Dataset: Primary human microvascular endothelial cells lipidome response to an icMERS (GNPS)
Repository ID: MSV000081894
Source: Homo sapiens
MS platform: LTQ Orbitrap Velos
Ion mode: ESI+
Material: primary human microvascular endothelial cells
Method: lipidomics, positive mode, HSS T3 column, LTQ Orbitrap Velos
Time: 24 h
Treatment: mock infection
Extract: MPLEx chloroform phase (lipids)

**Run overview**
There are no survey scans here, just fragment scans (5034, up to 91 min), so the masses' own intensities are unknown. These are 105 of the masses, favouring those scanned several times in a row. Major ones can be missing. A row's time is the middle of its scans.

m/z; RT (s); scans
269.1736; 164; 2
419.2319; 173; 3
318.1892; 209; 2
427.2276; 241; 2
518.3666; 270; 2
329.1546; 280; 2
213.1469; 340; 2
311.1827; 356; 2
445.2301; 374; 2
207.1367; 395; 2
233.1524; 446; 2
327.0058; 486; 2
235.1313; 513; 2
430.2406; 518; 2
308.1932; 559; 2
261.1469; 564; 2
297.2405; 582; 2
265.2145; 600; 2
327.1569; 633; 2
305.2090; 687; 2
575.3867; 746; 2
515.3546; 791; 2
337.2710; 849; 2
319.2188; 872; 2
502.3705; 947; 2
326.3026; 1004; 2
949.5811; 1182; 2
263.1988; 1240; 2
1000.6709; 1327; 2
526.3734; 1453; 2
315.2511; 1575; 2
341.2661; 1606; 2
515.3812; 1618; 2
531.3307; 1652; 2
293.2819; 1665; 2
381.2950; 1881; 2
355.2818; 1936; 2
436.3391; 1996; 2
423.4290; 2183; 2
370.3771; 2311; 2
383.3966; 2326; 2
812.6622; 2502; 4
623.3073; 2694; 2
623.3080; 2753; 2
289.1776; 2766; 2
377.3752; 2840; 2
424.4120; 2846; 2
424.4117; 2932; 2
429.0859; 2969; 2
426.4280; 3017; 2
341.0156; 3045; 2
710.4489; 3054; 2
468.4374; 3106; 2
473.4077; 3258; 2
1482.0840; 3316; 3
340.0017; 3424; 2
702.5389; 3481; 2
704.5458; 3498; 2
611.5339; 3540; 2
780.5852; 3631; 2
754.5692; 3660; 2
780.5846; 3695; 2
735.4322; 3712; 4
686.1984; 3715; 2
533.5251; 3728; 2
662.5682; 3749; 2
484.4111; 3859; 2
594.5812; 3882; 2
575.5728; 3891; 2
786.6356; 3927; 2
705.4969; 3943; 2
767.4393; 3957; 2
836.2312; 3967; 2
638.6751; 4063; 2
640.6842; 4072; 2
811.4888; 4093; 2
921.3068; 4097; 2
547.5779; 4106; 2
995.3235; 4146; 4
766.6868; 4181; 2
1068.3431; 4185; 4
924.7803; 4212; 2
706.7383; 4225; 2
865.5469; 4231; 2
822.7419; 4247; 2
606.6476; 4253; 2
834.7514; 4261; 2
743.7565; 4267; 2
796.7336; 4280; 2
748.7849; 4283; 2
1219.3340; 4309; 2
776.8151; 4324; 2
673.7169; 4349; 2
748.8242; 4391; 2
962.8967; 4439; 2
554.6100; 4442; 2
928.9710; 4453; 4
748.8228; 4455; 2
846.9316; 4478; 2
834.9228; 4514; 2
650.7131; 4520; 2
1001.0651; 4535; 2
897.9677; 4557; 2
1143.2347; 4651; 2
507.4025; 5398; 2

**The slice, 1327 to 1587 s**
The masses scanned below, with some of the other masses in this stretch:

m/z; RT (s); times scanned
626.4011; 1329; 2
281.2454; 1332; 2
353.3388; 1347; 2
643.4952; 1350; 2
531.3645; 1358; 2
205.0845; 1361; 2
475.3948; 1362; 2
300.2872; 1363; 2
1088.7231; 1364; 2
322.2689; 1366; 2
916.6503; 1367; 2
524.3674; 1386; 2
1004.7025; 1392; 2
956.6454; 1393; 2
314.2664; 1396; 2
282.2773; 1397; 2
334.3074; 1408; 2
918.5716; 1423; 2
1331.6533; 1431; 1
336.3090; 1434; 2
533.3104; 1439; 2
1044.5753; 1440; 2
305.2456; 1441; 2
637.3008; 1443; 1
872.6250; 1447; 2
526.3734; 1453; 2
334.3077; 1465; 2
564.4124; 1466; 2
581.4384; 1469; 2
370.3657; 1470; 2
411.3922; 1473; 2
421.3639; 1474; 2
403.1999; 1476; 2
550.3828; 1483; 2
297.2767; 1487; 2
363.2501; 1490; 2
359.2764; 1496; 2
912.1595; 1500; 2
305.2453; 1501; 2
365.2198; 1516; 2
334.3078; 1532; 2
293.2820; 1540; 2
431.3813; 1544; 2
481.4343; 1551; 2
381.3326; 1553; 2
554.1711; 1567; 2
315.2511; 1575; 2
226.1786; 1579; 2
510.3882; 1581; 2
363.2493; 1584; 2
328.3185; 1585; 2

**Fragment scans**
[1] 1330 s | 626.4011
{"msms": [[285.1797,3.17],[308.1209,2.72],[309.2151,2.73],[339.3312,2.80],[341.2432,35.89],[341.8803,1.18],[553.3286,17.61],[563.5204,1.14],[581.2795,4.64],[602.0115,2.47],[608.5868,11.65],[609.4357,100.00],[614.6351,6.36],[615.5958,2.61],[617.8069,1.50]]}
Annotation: The ion is C37H56NO7+. This scan alone may not settle the call. Some main peaks are unassigned, so the spectrum may be mixed.

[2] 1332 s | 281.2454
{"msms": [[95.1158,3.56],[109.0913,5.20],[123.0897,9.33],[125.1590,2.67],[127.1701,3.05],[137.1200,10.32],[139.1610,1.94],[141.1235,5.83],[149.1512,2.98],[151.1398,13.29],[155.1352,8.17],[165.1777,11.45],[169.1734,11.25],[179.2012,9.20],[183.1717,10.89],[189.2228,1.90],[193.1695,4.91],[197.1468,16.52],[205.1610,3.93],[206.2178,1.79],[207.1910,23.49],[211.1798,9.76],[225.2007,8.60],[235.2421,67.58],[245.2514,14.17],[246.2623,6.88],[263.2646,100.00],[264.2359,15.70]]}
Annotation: The ion is C18H33O2+. This scan alone may not settle the call. Some main peaks are unassigned, so the spectrum may be mixed.

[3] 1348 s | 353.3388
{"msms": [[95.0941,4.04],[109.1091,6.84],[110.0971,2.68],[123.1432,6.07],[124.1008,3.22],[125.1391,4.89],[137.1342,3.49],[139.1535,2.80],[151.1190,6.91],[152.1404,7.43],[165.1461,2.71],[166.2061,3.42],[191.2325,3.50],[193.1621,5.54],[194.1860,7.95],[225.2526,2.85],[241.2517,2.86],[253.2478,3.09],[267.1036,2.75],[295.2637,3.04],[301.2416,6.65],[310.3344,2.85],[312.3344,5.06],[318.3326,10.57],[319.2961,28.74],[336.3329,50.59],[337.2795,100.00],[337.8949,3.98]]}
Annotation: The ion is C23H45O2+. This scan alone may not settle the call. Some main peaks are unassigned, so the spectrum may be mixed.

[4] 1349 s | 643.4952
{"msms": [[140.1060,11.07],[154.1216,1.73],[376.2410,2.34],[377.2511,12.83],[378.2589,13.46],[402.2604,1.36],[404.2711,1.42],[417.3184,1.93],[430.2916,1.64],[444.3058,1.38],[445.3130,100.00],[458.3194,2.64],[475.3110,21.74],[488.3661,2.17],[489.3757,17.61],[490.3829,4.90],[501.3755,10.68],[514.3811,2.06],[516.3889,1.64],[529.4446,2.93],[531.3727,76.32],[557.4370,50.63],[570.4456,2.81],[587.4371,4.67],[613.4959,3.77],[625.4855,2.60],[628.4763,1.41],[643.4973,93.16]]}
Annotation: Small ions: 140.1060 C8H14NO+. Candidate ion formulas, none certain: C34H67N4O7+, score 0.36. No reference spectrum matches.

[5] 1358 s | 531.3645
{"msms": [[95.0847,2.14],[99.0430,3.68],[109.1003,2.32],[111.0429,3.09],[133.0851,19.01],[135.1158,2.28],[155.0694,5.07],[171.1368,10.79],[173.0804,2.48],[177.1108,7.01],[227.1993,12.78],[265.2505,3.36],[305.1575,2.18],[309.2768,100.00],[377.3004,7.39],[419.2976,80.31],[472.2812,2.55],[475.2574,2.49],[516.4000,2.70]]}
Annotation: Best ion formula, uncertain: C32H51O6+.
Fragment ions: 309.2768 = C20H37O2+; 227.1993 = C14H27O2+; 171.1368 = C10H19O2+; 155.0694 = C8H11O3+

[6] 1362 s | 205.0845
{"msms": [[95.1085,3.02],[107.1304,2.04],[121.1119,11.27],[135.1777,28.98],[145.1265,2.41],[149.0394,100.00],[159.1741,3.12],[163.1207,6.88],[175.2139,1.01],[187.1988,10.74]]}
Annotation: Best ion formula, uncertain: C12H13O3+.

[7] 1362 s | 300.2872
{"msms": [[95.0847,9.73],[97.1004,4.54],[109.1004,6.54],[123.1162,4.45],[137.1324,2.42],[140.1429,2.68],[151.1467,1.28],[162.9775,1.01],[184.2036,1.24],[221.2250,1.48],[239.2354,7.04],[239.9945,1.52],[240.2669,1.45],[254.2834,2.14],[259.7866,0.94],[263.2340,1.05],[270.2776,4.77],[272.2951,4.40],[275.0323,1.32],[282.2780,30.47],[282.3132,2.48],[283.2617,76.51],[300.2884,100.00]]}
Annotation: [M+H]+ of C18H37NO2; a weak lead is Palmitoylethanolamide, CCCCCCCCCCCCCCCC(=O)NCCO or something close to it. Class: Organonitrogen compounds.
Fragment ions: 300.2884 = C18H38NO2+ precursor; 283.2617 = C18H35O2+ (NH3 lost); 282.2780 = C18H36NO+ (H2O lost); 270.2776 = C17H36NO+ (CH2O lost); 239.2354 = C16H31O+ (C2H7NO lost); 123.1162 = C9H15+; 109.1004 = C8H13+; 97.1004 = C7H13+; 95.0847 = C7H11+

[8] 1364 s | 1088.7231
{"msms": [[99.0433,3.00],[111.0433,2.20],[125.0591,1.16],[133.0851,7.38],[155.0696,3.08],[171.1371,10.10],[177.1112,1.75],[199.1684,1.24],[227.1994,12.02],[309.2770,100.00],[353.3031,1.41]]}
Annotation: Small ions: 171.1371 C10H19O2+, 133.0851 C6H13O3+. Formula: undetermined. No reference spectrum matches.

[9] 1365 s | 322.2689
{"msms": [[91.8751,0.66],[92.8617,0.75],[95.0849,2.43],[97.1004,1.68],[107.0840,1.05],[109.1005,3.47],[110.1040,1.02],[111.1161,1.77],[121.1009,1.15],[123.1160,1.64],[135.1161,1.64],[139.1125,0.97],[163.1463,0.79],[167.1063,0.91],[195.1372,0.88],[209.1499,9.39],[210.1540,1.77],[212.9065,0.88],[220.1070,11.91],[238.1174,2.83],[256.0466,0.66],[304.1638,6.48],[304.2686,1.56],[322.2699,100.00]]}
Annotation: Appears at about the same time as scan 7, and the two masses fit one molecule, C18H37NO2, as [M+H]+ there and [M+Na]+ here. That would make the ion C18H37NNaO2+.

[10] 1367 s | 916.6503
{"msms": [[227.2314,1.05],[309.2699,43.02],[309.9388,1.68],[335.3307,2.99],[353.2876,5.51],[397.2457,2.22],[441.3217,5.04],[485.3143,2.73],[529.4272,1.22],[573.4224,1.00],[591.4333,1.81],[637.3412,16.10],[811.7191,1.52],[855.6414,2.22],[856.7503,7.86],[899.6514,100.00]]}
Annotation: Best ion formula, uncertain: C46H94NO16+. This scan alone may not settle the call.

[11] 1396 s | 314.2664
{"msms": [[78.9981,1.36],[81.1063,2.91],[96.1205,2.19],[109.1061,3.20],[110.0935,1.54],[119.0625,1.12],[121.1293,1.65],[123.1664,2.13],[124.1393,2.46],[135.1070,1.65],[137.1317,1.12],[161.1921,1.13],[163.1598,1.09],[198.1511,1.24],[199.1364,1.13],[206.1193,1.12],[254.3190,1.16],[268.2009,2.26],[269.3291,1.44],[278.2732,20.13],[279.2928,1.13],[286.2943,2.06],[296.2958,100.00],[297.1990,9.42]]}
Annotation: Best ion formula, uncertain: C18H36NO3+. Some main peaks are unassigned, so the spectrum may be mixed.

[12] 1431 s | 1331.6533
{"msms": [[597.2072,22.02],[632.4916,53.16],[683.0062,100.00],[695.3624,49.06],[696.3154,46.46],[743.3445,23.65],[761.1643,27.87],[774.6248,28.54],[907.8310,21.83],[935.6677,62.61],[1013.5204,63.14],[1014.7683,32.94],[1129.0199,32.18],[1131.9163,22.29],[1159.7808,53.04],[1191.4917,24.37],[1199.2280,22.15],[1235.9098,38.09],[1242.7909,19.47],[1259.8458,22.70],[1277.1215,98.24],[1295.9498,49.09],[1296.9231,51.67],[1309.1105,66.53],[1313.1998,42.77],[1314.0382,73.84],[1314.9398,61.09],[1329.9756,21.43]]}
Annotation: Best ion formula, uncertain: C65H103O28+.

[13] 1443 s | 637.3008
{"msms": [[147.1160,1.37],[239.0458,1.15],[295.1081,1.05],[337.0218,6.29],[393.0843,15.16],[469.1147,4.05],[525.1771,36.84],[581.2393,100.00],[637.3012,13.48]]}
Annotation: Best ion formula, uncertain: C33H51O8P2+. This ion alone may not settle the call.
Fragment ions: 637.3012 = C33H51O8P2+ precursor; 581.2393 = C29H43O8P2+ (C4H8 lost); 525.1771 = C25H35O8P2+; 469.1147 = C21H27O8P2+; 393.0843 = C15H23O8P2+; 337.0218 = C11H15O8P2+

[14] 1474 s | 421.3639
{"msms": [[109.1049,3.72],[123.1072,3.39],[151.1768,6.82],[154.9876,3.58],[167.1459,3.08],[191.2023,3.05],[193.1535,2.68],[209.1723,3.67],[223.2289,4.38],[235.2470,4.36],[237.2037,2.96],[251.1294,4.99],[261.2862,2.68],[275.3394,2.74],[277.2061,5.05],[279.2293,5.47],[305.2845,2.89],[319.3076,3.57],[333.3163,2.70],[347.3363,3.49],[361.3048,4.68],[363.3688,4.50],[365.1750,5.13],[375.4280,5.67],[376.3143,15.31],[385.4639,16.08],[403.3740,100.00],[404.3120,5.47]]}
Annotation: The ion is C27H49O3+. This scan alone may not settle the call. Some main peaks are unassigned, so the spectrum may be mixed.

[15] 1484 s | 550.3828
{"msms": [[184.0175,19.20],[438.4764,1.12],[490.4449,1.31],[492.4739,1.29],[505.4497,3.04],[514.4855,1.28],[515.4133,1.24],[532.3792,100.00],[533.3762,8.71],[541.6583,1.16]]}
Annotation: Best ion formula, uncertain: C28H57NO7P+.

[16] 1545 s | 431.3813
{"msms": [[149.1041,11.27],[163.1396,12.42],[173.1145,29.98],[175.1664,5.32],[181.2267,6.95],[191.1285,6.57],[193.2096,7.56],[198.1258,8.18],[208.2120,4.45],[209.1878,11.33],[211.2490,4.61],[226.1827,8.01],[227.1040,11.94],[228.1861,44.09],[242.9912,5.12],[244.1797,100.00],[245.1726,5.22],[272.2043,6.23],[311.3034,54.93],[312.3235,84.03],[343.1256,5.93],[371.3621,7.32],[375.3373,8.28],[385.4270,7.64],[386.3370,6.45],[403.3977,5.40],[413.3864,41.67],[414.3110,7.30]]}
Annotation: Candidate ion formulas, none certain: C24H51N2O4+, score 0.23. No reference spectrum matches.

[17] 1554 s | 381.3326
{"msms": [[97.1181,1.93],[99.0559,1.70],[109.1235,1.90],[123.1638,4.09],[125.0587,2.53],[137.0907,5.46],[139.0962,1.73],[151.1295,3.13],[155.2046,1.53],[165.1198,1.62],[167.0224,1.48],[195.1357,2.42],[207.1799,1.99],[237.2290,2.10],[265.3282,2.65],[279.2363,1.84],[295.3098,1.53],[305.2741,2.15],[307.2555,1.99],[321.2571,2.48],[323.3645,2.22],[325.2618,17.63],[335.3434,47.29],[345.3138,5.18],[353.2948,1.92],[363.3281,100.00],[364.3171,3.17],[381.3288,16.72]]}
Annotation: The ion is C24H45O3+. This scan alone may not settle the call.

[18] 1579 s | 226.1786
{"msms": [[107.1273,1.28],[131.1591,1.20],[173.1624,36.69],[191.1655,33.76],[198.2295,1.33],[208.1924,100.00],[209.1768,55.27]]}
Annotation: The ion is C13H24NO2+. This scan alone may not settle the call. Some main peaks are unassigned, so the spectrum may be mixed.

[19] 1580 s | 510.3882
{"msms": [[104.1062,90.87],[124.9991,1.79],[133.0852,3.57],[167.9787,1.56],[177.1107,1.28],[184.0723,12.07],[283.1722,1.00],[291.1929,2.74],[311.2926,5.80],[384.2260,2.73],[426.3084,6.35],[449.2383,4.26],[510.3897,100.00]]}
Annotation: A weak lead: LPC O-18:0, C26H56NO6P, [M+H]+.
Fragment ions: 510.3897 = C26H57NO6P+ precursor; 311.2926 = C20H39O2+; 184.0723 = C5H15NO4P+; 104.1062 = C5H14NO+

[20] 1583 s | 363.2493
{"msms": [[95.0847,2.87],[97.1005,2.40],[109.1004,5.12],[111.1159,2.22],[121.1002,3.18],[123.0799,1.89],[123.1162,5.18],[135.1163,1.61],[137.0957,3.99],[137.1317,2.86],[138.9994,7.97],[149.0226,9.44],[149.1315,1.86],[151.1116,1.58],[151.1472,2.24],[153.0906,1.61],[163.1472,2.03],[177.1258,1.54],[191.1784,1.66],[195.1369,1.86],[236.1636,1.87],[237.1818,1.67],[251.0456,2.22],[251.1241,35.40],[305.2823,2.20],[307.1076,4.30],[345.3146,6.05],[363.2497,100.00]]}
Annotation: Best ion formula, uncertain: C20H36NaO4+. This spectrum alone may not be enough to confirm it.
Fragment ions: 363.2497 = C20H36NaO4+ precursor; 251.1241 = C12H20NaO4+; 237.1818 = C13H26NaO2+; 195.1369 = C12H19O2+; 191.1784 = C14H23+; 177.1258 = C12H17O+; 163.1472 = C12H19+; 153.0906 = C9H13O2+; 151.1472 = C11H19+; 151.1116 = C10H15O+; 149.1315 = C11H17+; 138.9994 = C4H4NaO4+; 137.1317 = C10H17+; 137.0957 = C9H13O+; 135.1163 = C10H15+; 123.1162 = C9H15+; 123.0799 = C8H11O+; 121.1002 = C9H13+; 111.1159 = C8H15+; 109.1004 = C8H13+; 97.1005 = C7H13+; 95.0847 = C7H11+
Possible structures for C20H36O4 [M+Na]+ (probability): 12-acetyloxyoctadec-9-enoic acid, CCCCCCC(CC=CCCCCCCCC(=O)O)OC(C)=O 7%; 8-acetyloxyoctadec-9-enoic acid, CCCCCCCCC=CC(CCCCCCC(=O)O)OC(C)=O 5%; not listed 88%

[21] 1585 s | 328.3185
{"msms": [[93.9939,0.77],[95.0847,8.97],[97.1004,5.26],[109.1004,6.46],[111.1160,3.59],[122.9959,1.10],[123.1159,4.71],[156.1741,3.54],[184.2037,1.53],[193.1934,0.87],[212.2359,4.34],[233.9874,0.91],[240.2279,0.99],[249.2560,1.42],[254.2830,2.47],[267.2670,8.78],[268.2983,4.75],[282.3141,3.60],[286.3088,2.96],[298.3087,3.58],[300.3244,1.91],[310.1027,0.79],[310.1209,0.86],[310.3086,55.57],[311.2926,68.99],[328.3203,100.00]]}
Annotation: [M+H]+ of C20H41NO2; a weak lead is NAE 18:0, CCCCCCCCCCCCCCCCCC(=O)NCCO or something close to it. Class: Organonitrogen compounds.
Fragment ions: 328.3203 = C20H42NO2+ precursor; 311.2926 = C20H39O2+ (NH3 lost); 310.3086 = C20H40NO+ (H2O lost); 298.3087 = C19H40NO+ (CH2O lost); 286.3088 = C18H40NO+ (C2H2O lost); 282.3141 = C19H40N+ (CH2O2 lost); 268.2983 = C18H38N+ (C2H4O2 lost); 267.2670 = C18H35O+ (C2H7NO lost); 212.2359 = C14H30N+; 156.1741 = C10H22N+; 123.1159 = C9H15+; 111.1160 = C8H15+; 109.1004 = C8H13+; 97.1004 = C7H13+; 95.0847 = C7H11+

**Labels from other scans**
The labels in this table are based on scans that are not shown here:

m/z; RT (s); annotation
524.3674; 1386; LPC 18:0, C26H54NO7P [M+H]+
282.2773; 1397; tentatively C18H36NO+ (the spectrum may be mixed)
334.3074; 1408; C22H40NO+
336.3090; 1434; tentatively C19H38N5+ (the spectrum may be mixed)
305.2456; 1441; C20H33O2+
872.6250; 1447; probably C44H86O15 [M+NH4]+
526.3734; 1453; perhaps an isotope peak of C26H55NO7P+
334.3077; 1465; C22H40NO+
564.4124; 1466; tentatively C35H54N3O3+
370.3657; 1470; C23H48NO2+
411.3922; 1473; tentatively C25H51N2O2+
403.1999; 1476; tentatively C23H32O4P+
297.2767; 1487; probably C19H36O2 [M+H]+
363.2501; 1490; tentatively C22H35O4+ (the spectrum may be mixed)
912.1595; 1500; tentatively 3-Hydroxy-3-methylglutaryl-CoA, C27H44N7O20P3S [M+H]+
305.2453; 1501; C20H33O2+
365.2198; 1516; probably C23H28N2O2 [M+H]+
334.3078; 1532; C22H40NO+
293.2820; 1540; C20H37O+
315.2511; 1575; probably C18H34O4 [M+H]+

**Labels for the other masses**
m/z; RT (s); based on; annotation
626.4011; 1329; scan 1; probably C37H56NO7+ (the spectrum may be mixed)
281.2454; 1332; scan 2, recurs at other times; probably C18H33O2+ (the spectrum may be mixed) (perhaps background, or a peak's tail)
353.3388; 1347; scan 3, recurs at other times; probably C23H45O2+ (the spectrum may be mixed) (perhaps background, or a peak's tail)
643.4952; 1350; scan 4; unlabelled
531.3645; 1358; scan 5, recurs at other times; tentatively C32H51O6+ (perhaps background, or a peak's tail)
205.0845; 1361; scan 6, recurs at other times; tentatively C12H13O3+ (perhaps background, or a peak's tail)
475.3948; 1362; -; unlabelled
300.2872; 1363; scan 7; tentatively Palmitoylethanolamide or an isomer, C18H37NO2 [M+H]+
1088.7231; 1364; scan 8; unlabelled
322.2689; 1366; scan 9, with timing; probably [M+Na]+ of the molecule that gives 300.2872 (tentatively Palmitoylethanolamide or an isomer)
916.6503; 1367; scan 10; tentatively C46H94NO16+
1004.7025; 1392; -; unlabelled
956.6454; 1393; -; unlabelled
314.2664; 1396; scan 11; tentatively C18H36NO3+ (the spectrum may be mixed)
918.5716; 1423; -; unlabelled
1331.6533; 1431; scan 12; tentatively C65H103O28+
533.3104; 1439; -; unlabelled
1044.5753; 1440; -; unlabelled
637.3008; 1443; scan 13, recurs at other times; tentatively C33H51O8P2+ (perhaps background, or a peak's tail)
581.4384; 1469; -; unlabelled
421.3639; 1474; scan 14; probably C27H49O3+ (the spectrum may be mixed)
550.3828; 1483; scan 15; tentatively C28H57NO7P+
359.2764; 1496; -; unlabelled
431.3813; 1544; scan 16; unlabelled
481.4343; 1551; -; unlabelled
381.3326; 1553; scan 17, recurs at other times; probably C24H45O3+ (perhaps background, or a peak's tail)
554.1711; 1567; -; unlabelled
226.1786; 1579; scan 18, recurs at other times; probably C13H24NO2+ (the spectrum may be mixed) (perhaps background, or a peak's tail)
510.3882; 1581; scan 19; tentatively LPC O-18:0, C26H56NO6P [M+H]+
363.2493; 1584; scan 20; tentatively C20H36NaO4+
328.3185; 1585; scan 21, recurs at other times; tentatively NAE 18:0 or an isomer, C20H41NO2 [M+H]+ (perhaps background, or a peak's tail)

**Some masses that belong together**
- At 1363 s, 2 masses probably come from one molecule, tentatively Palmitoylethanolamide or an isomer (C18H37NO2): 300.2872 [M+H]+ and 322.2689 [M+Na]+.